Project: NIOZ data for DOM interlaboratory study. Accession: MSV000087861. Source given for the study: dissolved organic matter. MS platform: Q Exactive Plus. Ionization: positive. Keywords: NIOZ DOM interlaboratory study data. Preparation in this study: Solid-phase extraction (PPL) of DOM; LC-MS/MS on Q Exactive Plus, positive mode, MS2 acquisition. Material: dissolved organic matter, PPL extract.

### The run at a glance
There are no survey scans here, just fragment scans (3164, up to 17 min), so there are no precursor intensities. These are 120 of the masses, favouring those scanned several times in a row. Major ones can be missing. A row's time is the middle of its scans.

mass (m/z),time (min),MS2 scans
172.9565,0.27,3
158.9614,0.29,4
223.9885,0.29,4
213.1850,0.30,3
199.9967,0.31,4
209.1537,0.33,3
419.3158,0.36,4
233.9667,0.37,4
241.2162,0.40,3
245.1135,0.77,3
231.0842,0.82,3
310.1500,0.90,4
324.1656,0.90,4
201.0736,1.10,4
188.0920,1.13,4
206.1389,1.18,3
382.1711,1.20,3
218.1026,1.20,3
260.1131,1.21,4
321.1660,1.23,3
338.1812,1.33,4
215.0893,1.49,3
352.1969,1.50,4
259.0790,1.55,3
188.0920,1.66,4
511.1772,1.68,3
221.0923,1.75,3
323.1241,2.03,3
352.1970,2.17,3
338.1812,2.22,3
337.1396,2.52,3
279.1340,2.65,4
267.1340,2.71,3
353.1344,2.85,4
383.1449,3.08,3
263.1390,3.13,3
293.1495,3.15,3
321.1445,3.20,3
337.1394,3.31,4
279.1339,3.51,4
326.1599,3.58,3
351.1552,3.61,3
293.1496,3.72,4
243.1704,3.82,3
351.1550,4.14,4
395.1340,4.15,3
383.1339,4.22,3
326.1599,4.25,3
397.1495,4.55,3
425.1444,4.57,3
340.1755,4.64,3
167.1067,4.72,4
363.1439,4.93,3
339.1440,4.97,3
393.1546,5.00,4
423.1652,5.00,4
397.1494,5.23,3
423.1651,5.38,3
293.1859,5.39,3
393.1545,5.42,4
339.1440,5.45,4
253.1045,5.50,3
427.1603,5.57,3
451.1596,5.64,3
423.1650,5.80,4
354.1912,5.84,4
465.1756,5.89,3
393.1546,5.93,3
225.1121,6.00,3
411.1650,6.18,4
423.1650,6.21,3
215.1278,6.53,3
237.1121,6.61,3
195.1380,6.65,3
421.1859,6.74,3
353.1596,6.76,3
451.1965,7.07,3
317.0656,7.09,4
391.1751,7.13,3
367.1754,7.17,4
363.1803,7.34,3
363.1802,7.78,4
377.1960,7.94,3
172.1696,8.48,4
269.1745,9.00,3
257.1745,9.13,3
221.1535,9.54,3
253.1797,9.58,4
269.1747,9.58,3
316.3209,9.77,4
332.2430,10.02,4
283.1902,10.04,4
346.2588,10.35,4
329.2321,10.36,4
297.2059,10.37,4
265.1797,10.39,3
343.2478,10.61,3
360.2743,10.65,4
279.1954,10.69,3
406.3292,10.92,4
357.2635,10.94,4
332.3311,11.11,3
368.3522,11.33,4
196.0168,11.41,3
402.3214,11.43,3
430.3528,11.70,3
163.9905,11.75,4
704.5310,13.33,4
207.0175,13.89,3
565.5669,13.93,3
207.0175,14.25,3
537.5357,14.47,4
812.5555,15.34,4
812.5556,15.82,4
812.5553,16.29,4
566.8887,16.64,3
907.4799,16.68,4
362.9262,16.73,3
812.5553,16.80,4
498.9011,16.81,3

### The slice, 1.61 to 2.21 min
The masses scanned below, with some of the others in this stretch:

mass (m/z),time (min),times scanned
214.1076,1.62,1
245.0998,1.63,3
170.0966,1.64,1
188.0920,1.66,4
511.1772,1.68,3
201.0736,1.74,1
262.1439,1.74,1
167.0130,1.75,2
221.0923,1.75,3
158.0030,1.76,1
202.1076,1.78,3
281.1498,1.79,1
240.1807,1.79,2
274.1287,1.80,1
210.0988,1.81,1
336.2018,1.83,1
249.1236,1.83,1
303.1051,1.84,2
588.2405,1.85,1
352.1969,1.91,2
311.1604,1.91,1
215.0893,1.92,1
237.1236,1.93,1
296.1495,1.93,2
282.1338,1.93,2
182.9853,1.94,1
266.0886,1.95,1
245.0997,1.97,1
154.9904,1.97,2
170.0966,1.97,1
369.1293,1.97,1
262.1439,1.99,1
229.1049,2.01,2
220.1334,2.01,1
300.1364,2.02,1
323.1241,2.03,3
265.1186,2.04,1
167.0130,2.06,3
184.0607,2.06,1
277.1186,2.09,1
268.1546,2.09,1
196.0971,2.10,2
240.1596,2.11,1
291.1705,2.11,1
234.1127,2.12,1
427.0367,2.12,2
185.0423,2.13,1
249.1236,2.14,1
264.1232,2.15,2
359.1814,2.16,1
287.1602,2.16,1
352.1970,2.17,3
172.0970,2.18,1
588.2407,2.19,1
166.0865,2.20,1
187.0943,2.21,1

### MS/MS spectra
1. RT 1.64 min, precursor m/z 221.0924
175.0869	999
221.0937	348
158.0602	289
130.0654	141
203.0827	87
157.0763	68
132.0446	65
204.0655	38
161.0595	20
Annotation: Tentatively Oxindolylalanine, NC(CC1C(=O)Nc2ccccc21)C(=O)O (C11H12N2O3, [M+H]+). Likely class: Indoles and derivatives.
Peak formulas, by exact mass:
  130.0654: C9H8N+ (C2H5NO3 lost)
  132.0446: C8H6NO+ (C3H7NO2 lost)
  157.0763: C10H9N2+ (CH2O2 + H2O lost)
  158.0602: C10H8NO+ (CH5NO2 lost)
  175.0869: C10H11N2O+ (CH2O2 lost)
  203.0827: C11H11N2O2+ (H2O lost)
  221.0937: C11H13N2O3+ precursor
Possible structures for C11H12N2O3 [M+H]+ (probability):
  Oxindolylalanine, NC(CC1C(=O)Nc2ccccc21)C(=O)O (0.64)
  O=C(O)C1CC2c3ccccc3NOC2N1 (0.04)
  2-(3-amino-2-oxo-3,4-dihydro-1H-quinolin-4-yl)acetic acid, NC1C(=O)Nc2ccccc2C1CC(=O)O (0.04)
  O=C(O)C1CC2(O)c3ccccc3NC2N1 (0.03)
  other (0.25)

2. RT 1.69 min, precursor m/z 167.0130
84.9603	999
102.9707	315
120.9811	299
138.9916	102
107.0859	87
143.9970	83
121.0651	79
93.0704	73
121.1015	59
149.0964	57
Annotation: Reads as inorganic or metal-containing ion.

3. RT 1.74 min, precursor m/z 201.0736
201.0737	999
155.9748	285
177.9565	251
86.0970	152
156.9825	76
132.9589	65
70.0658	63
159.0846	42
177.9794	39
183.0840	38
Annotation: Low-mass fragments fit 70.0658 C4H8N+. Commonly read as 70.0658 (proline immonium), though other structures fit. Formula: undetermined. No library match.

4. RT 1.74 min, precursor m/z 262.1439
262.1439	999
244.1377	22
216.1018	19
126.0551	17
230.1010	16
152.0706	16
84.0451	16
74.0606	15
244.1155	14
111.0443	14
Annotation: Likely formula C15H19NO3 ([M+H]+, ion C15H20NO3+).
Peak formulas, by exact mass:
  74.0606: C3H8NO+ (C12H12O2 lost)
  84.0451: C4H6NO+ (C11H14O2 lost)
  111.0443: C6H7O2+ (C9H13NO lost)
  126.0551: C6H8NO2+ (C9H12O lost)
  152.0706: C8H10NO2+ (C7H10O lost)
  216.1018: C13H14NO2+ (C2H6O lost)
  262.1439: C15H20NO3+ precursor

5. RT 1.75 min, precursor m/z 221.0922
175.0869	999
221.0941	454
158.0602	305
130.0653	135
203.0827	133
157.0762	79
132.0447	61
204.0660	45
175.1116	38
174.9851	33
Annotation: Tentatively Oxindolylalanine, NC(CC1C(=O)Nc2ccccc21)C(=O)O (C11H12N2O3, [M+H]+).
Peak formulas, by exact mass:
  130.0653: C9H8N+ (C2H5NO3 lost)
  132.0447: C8H6NO+ (C3H7NO2 lost)
  157.0762: C10H9N2+ (CH2O2 + H2O lost)
  158.0602: C10H8NO+ (CH5NO2 lost)
  175.0869: C10H11N2O+ (CH2O2 lost)
  203.0827: C11H11N2O2+ (H2O lost)
  204.0660: C11H10NO3+ (NH3 lost)
  221.0941: C11H13N2O3+ precursor
Possible structures for C11H12N2O3 [M+H]+ (probability):
  Oxindolylalanine, NC(CC1C(=O)Nc2ccccc21)C(=O)O (0.62)
  O=C(O)C1CC2c3ccccc3NOC2N1 (0.04)
  2-(3-amino-2-oxo-3,4-dihydro-1H-quinolin-4-yl)acetic acid, NC1C(=O)Nc2ccccc2C1CC(=O)O (0.04)
  O=C(O)C1CC2(O)c3ccccc3NC2N1 (0.03)
  other (0.27)

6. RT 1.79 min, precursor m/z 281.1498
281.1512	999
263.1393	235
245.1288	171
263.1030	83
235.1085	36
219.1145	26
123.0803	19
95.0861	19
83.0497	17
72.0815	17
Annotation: Ion formula C14H21N2O4+; adduct and structure open.
Peak formulas, by exact mass:
  72.0815: C4H10N+
  83.0497: C5H7O+ (C9H14N2O3 lost)
  95.0861: C7H11+ (C7H10N2O4 lost)
  123.0803: C8H11O+ (C6H10N2O3 lost)
  235.1085: C12H15N2O3+ (C2H6O lost)
  245.1288: C14H17N2O2+ (2 H2O lost)
  263.1393: C14H19N2O3+ (H2O lost)
  281.1512: C14H21N2O4+ precursor

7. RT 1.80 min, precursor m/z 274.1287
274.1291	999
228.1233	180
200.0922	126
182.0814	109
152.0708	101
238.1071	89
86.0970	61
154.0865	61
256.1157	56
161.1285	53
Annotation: Likely formula C12H19NO6 ([M+H]+, ion C12H20NO6+).
Peak formulas, by exact mass:
  86.0970: C5H12N+ (C7H8O6 lost)
  152.0708: C8H10NO2+ (C4H10O4 lost)
  154.0865: C8H12NO2+ (C4H8O4 lost)
  182.0814: C9H12NO3+ (C3H8O3 lost)
  200.0922: C9H14NO4+ (C3H6O2 lost)
  228.1233: C11H18NO4+ (CH2O2 lost)
  238.1071: C12H16NO4+ (2 H2O lost)
  274.1291: C12H20NO6+ precursor
Possible structures for C12H19NO6 [M+H]+ (probability):
  Mycosporine-GABA, COC1=C(NCCCC(=O)O)CC(O)(CO)CC1=O (0.37)
  other (0.63)

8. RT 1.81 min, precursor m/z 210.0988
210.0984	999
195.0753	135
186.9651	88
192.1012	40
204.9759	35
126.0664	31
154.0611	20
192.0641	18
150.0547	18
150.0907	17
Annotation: Likely formula C8H11N5O2 ([M+H]+, ion C8H12N5O2+).
Peak formulas, by exact mass:
  126.0664: C5H8N3O+ (C3H4N2O lost)
  150.0907: C7H10N4+•
  154.0611: C6H8N3O2+ (C2H4N2 lost)
  192.0641: C8H8N4O2+•
  195.0753: C7H9N5O2+•
  210.0984: C8H12N5O2+ precursor
Possible structures for C8H11N5O2 [M+H]+ (probability):
  8-hydroxy-6-imino-1,3,9-trimethylpurin-2-one, Cn1c(=N)c2nc(O)n(C)c2n(C)c1=O (0.06)
  Cn1c(=O)c2c(nc(O)n2C)n(C)c1=N (in silico) (0.05)
  8-Aminocaffeine, Cn1c(=O)c2c(nc(N)n2C)n(C)c1=O (0.04)
  2-amino-6-methoxy-7,9-dimethylpurin-8-one, COc1nc(N)nc2c1n(C)c(=O)n2C (0.03)
  other (0.82)

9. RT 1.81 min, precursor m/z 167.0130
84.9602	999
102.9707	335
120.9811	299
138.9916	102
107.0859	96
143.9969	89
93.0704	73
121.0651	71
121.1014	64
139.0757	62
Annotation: Reads as inorganic or metal-containing ion. A better scan would help confirm this.

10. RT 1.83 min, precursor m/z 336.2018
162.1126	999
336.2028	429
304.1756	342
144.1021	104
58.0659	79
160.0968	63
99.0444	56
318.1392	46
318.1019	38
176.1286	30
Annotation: Likely formula C15H29NO7 ([M+H]+, ion C15H30NO7+).
Peak formulas, by exact mass:
  58.0659: C3H8N+
  99.0444: C5H7O2+
  144.1021: C7H14NO2+ (C8H16O5 lost)
  160.0968: C7H14NO3+ (C8H16O4 lost)
  162.1126: C7H16NO3+ (C8H14O4 lost)
  304.1756: C14H26NO6+ (CH4O lost)
  336.2028: C15H30NO7+ precursor

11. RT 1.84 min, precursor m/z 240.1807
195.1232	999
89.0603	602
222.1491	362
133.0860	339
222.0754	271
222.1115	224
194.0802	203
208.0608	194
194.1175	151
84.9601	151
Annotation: Ion formula C10H26NO5+; adduct and structure open. A better scan would help confirm this.

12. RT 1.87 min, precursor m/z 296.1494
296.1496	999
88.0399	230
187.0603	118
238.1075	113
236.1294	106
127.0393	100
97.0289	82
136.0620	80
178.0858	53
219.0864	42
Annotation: Likely formula C15H21NO5 ([M+H]+, ion C15H22NO5+).
Peak formulas, by exact mass:
  88.0399: C3H6NO2+
  97.0289: C5H5O2+ (C10H17NO3 lost)
  127.0393: C6H7O3+ (C9H15NO2 lost)
  178.0858: C10H12NO2+ (C5H10O3 lost)
  187.0603: C8H11O5+ (C7H11N lost)
  236.1294: C13H18NO3+ (C2H4O2 lost)
  238.1075: C12H16NO4+ (C3H6O lost)
  296.1496: C15H22NO5+ precursor

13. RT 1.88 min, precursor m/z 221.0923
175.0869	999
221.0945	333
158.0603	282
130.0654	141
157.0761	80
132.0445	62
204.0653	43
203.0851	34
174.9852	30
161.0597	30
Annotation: Tentatively Oxindolylalanine, NC(CC1C(=O)Nc2ccccc21)C(=O)O (C11H12N2O3, [M+H]+).
Peak formulas, by exact mass:
  130.0654: C9H8N+ (C2H5NO3 lost)
  132.0445: C8H6NO+ (C3H7NO2 lost)
  157.0761: C10H9N2+ (CH2O2 + H2O lost)
  158.0603: C10H8NO+ (CH5NO2 lost)
  175.0869: C10H11N2O+ (CH2O2 lost)
  204.0653: C11H10NO3+ (NH3 lost)
  221.0945: C11H13N2O3+ precursor
Possible structures for C11H12N2O3 [M+H]+ (probability):
  Oxindolylalanine, NC(CC1C(=O)Nc2ccccc21)C(=O)O (0.62)
  O=C(O)C1CC2c3ccccc3NOC2N1 (0.04)
  2-(3-amino-2-oxo-3,4-dihydro-1H-quinolin-4-yl)acetic acid, NC1C(=O)Nc2ccccc2C1CC(=O)O (0.04)
  O=C(O)C1CC2(O)c3ccccc3NC2N1 (0.03)
  other (0.27)

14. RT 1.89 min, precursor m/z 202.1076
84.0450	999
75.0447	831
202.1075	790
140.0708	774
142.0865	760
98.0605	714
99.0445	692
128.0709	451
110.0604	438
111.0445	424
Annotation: Ion formula C9H16NO4+; adduct and structure open.
Peak formulas, by exact mass:
  75.0447: C3H7O2+ (C6H9NO2 lost)
  84.0450: C4H6NO+ (C5H10O3 lost)
  98.0605: C5H8NO+ (C4H8O3 lost)
  99.0445: C5H7O2+ (C4H9NO2 lost)
  110.0604: C6H8NO+ (C3H8O3 lost)
  111.0445: C6H7O2+ (C3H9NO2 lost)
  128.0709: C6H10NO2+ (C3H6O2 lost)
  140.0708: C7H10NO2+ (C2H6O2 lost)
  142.0865: C7H12NO2+ (C2H4O2 lost)
  202.1075: C9H16NO4+ precursor

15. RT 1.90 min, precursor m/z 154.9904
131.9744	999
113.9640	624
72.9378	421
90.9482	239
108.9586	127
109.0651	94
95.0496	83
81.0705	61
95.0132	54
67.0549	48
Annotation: Reads as inorganic or metal-containing ion.

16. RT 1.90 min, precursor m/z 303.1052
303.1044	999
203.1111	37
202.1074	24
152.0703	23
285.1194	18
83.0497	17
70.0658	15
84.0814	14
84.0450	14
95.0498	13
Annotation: Low-mass fragments fit 95.0498 C6H7O+, 84.0814 C5H10N+, 84.0450 C4H6NO+, 83.0497 C5H7O+. Commonly read as 84.0814 (lysine or pipecolate immonium), 84.0450 (glutamate or glutamine fragment), though other structures fit. Formula: undetermined. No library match.

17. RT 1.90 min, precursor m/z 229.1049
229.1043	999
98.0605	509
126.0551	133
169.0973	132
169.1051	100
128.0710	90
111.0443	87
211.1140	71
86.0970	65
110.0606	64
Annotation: Low-mass fragments fit 169.0973 C8H13N2O2+, 110.0606 C6H8NO+, 98.0605 C5H8NO+, 86.0970 C5H12N+. Formula: undetermined. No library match.

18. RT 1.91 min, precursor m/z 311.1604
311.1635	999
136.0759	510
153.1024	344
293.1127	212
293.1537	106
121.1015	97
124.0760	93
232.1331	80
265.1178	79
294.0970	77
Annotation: Low-mass fragments fit 153.1024 C8H13N2O+, 136.0759 C8H10NO+, 124.0760 C7H10NO+, 121.1015 C9H13+. Commonly read as 136.0759 (tyrosine immonium), though other structures fit. Formula: undetermined. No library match.

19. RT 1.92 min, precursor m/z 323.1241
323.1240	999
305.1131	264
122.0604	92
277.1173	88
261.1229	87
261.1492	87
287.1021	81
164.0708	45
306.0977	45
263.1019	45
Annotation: Ion formula C15H19N2O6+; adduct and structure open.

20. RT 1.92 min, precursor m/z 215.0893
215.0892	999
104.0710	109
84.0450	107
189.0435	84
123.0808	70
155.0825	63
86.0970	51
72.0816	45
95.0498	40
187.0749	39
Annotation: Low-mass fragments fit 104.0710 C4H10NO2+, 84.0450 C4H6NO+. Commonly read as 84.0450 (glutamate or glutamine fragment), though other structures fit. Formula: undetermined. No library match.

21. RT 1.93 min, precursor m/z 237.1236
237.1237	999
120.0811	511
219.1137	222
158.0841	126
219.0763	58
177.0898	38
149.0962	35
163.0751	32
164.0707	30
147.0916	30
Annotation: Ion formula C12H17N2O3+; adduct and structure open.
Peak formulas, by exact mass:
  120.0811: C8H10N+ (C4H7NO3 lost)
  147.0916: C9H11N2+ (C3H6O3 lost)
  149.0962: C10H13O+ (C2H4N2O2 lost)
  158.0841: C10H10N2+•
  163.0751: C10H11O2+ (C2H6N2O lost)
  164.0707: C9H10NO2+ (C3H7NO lost)
  219.1137: C12H15N2O2+ (H2O lost)
  237.1237: C12H17N2O3+ precursor

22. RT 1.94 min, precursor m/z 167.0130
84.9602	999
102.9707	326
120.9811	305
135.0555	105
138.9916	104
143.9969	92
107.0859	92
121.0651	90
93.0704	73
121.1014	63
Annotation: Probably not a sample metabolite as such: calcium adduct ion, CaC5H7N2O2+.

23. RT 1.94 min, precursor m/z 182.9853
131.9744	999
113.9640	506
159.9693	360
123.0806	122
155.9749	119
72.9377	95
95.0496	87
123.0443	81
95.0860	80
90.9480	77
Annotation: Probably not a sample metabolite as such: iron adduct ion, FeC5H7N2O2+. A better scan would help confirm this.

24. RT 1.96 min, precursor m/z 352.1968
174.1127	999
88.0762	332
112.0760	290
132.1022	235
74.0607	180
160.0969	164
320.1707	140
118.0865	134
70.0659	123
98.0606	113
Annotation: Likely formula C15H29NO8 ([M+H]+, ion C15H30NO8+). Likely class: Organooxygen compounds.
Peak formulas, by exact mass:
  70.0659: C4H8N+
  74.0607: C3H8NO+
  88.0762: C4H10NO+
  98.0606: C5H8NO+
  112.0760: C6H10NO+
  118.0865: C5H12NO2+
  132.1022: C6H14NO2+
  160.0969: C7H14NO3+ (C8H16O5 lost)
  174.1127: C8H16NO3+ (C7H14O5 lost)
  320.1707: C14H26NO7+ (CH4O lost)

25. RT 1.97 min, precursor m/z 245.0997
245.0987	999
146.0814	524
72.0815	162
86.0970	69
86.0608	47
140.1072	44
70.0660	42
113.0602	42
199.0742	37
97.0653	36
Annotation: Low-mass fragments fit 140.1072 C8H14NO+, 86.0970 C5H12N+, 86.0608 C4H8NO+, 72.0815 C4H10N+. Formula: undetermined. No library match.

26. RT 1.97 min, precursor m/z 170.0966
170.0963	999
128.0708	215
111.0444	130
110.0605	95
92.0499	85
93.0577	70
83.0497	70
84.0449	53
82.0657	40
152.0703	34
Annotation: Ion formula probably C12H12N+.

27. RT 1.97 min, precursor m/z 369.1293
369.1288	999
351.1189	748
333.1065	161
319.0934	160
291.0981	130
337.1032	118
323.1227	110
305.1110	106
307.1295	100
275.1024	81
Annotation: Likely formula C16H20N2O8 ([M+H]+, ion C16H21N2O8+).
Peak formulas, by exact mass:
  291.0981: C14H15N2O5+ (C2H6O3 lost)
  305.1110: C12H19NO8+•
  307.1295: C15H19N2O5+ (CH2O3 lost)
  319.0934: C15H15N2O6+
  337.1032: C15H17N2O7+ (CH4O lost)
  351.1189: C16H19N2O7+ (H2O lost)
  369.1288: C16H21N2O8+ precursor

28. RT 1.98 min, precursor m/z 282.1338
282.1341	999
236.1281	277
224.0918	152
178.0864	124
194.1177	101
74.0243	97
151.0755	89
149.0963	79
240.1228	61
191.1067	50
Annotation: Likely formula C14H19NO5 ([M+H]+, ion C14H20NO5+). Likely class: Carboxylic acids and derivatives.
Peak formulas, by exact mass:
  74.0243: C2H4NO2+
  149.0963: C10H13O+ (C4H7NO4 lost)
  151.0755: C9H11O2+ (C5H9NO3 lost)
  178.0864: C10H12NO2+ (C4H8O3 lost)
  191.1067: C12H15O2+ (C2H5NO3 lost)
  194.1177: C11H16NO2+ (C3H4O3 lost)
  224.0918: C11H14NO4+ (C3H6O lost)
  236.1281: C13H18NO3+ (CH2O2 lost)
  240.1228: C12H18NO4+ (C2H2O lost)
  282.1341: C14H20NO5+ precursor
Possible structures for C14H19NO5 [M+H]+ (probability):
  CC(=O)C=CC=C(C)C1CNC(C(=O)O)C1CC(=O)O (in silico) (0.22)
  other (0.78)

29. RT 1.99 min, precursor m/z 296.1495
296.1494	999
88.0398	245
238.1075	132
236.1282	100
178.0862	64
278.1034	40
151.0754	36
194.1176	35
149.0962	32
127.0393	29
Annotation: Likely formula C15H21NO5 ([M+H]+, ion C15H22NO5+).
Peak formulas, by exact mass:
  88.0398: C3H6NO2+
  127.0393: C6H7O3+ (C9H15NO2 lost)
  149.0962: C10H13O+ (C5H9NO4 lost)
  151.0754: C9H11O2+ (C6H11NO3 lost)
  178.0862: C10H12NO2+ (C5H10O3 lost)
  194.1176: C11H16NO2+ (C4H6O3 lost)
  236.1282: C13H18NO3+ (C2H4O2 lost)
  238.1075: C12H16NO4+ (C3H6O lost)
  296.1494: C15H22NO5+ precursor

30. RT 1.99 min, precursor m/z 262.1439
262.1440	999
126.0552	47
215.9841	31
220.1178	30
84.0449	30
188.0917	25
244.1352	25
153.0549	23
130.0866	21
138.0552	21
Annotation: Likely formula C15H19NO3 ([M+H]+, ion C15H20NO3+).
Peak formulas, by exact mass:
  84.0449: C4H6NO+ (C11H14O2 lost)
  126.0552: C6H8NO2+ (C9H12O lost)
  130.0866: C6H12NO2+ (C9H8O lost)
  138.0552: C7H8NO2+ (C8H12O lost)
  153.0549: C8H9O3+ (C7H11N lost)
  262.1440: C15H20NO3+ precursor

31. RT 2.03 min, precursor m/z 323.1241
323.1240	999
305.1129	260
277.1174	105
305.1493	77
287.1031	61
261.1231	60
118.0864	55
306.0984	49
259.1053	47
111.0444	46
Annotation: Ion formula C15H19N2O6+; adduct and structure open.
Peak formulas, by exact mass:
  111.0444: C6H7O2+
  118.0864: C5H12NO2+
  259.1053: C11H17NO6+•
  261.1231: C14H17N2O3+ (CH2O3 lost)
  287.1031: C15H15N2O4+ (2 H2O lost)
  306.0984: C15H16NO6+ (NH3 lost)
  323.1240: C15H19N2O6+ precursor

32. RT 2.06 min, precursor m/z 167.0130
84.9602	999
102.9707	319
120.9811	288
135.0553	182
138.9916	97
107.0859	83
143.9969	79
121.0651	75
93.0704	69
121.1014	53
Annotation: Probably not a sample metabolite as such: calcium adduct ion, CaC5H7N2O2+.

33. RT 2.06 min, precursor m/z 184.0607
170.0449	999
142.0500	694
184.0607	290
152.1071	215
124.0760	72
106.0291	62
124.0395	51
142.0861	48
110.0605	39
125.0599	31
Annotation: Likely formula C8H9NO4 ([M+H]+, ion C8H10NO4+). Likely class: Pyridines and derivatives.
Peak formulas, by exact mass:
  106.0291: C6H4NO+ (C2H6O3 lost)
  124.0395: C6H6NO2+ (C2H4O2 lost)
  142.0500: C6H8NO3+ (C2H2O lost)
  170.0449: C7H8NO4+ (CH2 lost)
  184.0607: C8H10NO4+ precursor
Possible structures for C8H9NO4 [M+H]+ (probability):
  methyl 5-(dihydroxymethyl)pyridine-2-carboxylate, COC(=O)c1ccc(C(O)O)cn1 (0.16)
  other (0.84)

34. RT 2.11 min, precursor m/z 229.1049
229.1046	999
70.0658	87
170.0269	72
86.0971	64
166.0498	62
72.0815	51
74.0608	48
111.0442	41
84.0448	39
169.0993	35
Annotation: Low-mass fragments fit 86.0971 C5H12N+, 84.0448 C4H6NO+, 70.0658 C4H8N+. Commonly read as 86.0971 (leucine or isoleucine immonium), 84.0448 (glutamate or glutamine fragment), 70.0658 (proline immonium), though other structures fit. Formula: undetermined. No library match.

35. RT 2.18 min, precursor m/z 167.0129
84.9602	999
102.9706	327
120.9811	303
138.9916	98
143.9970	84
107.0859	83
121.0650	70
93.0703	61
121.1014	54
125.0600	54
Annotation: Reads as inorganic or metal-containing ion.

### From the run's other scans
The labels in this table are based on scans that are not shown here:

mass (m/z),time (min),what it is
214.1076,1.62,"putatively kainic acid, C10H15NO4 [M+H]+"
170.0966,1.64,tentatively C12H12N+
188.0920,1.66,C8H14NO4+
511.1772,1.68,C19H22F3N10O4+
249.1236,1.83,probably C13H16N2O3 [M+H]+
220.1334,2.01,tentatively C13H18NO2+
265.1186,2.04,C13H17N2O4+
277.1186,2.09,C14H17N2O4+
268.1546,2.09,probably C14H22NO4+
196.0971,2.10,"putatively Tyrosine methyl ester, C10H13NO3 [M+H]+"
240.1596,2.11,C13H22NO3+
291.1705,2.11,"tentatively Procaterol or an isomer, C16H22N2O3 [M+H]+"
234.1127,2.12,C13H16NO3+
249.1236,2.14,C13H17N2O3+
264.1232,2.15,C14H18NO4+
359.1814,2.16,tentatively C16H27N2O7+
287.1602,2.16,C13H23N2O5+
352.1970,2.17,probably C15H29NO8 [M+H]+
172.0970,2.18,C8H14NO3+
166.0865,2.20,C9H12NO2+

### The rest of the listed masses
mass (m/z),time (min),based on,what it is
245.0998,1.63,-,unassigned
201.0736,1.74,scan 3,unassigned
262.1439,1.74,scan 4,probably C15H19NO3 [M+H]+
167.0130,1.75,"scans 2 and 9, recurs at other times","probably an inorganic or metal-containing ion (perhaps background, or a peak's tail)"
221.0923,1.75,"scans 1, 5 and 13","tentatively Oxindolylalanine, C11H12N2O3 [M+H]+"
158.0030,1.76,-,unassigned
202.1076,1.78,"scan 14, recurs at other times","C9H16NO4+ (perhaps background, or a peak's tail)"
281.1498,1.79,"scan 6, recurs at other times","C14H21N2O4+ (perhaps background, or a peak's tail)"
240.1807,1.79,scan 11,probably C10H26NO5+
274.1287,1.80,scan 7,probably C12H19NO6 [M+H]+
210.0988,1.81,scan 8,probably C8H11N5O2 [M+H]+
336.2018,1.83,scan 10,probably C15H29NO7 [M+H]+
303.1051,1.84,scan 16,unassigned
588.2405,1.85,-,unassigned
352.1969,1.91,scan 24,probably C15H29NO8 [M+H]+
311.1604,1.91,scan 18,unassigned
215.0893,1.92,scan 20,unassigned
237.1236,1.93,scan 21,C12H17N2O3+
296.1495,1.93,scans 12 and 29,probably C15H21NO5 [M+H]+
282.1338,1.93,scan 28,probably C14H19NO5 [M+H]+
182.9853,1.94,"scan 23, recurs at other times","probably an iron adduct ion (perhaps background, or a peak's tail)"
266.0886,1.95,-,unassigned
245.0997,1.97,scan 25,unassigned
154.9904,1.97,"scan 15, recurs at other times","probably an inorganic or metal-containing ion (perhaps background, or a peak's tail)"
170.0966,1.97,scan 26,tentatively C12H12N+
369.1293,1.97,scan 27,probably C16H20N2O8 [M+H]+
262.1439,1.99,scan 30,probably C15H19NO3 [M+H]+
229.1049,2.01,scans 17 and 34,unassigned
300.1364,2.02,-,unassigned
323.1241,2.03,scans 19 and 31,probably C15H19N2O6+
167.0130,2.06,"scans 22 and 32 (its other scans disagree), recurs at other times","probably a calcium adduct ion (perhaps background, or a peak's tail)"
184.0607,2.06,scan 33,probably C8H9NO4 [M+H]+
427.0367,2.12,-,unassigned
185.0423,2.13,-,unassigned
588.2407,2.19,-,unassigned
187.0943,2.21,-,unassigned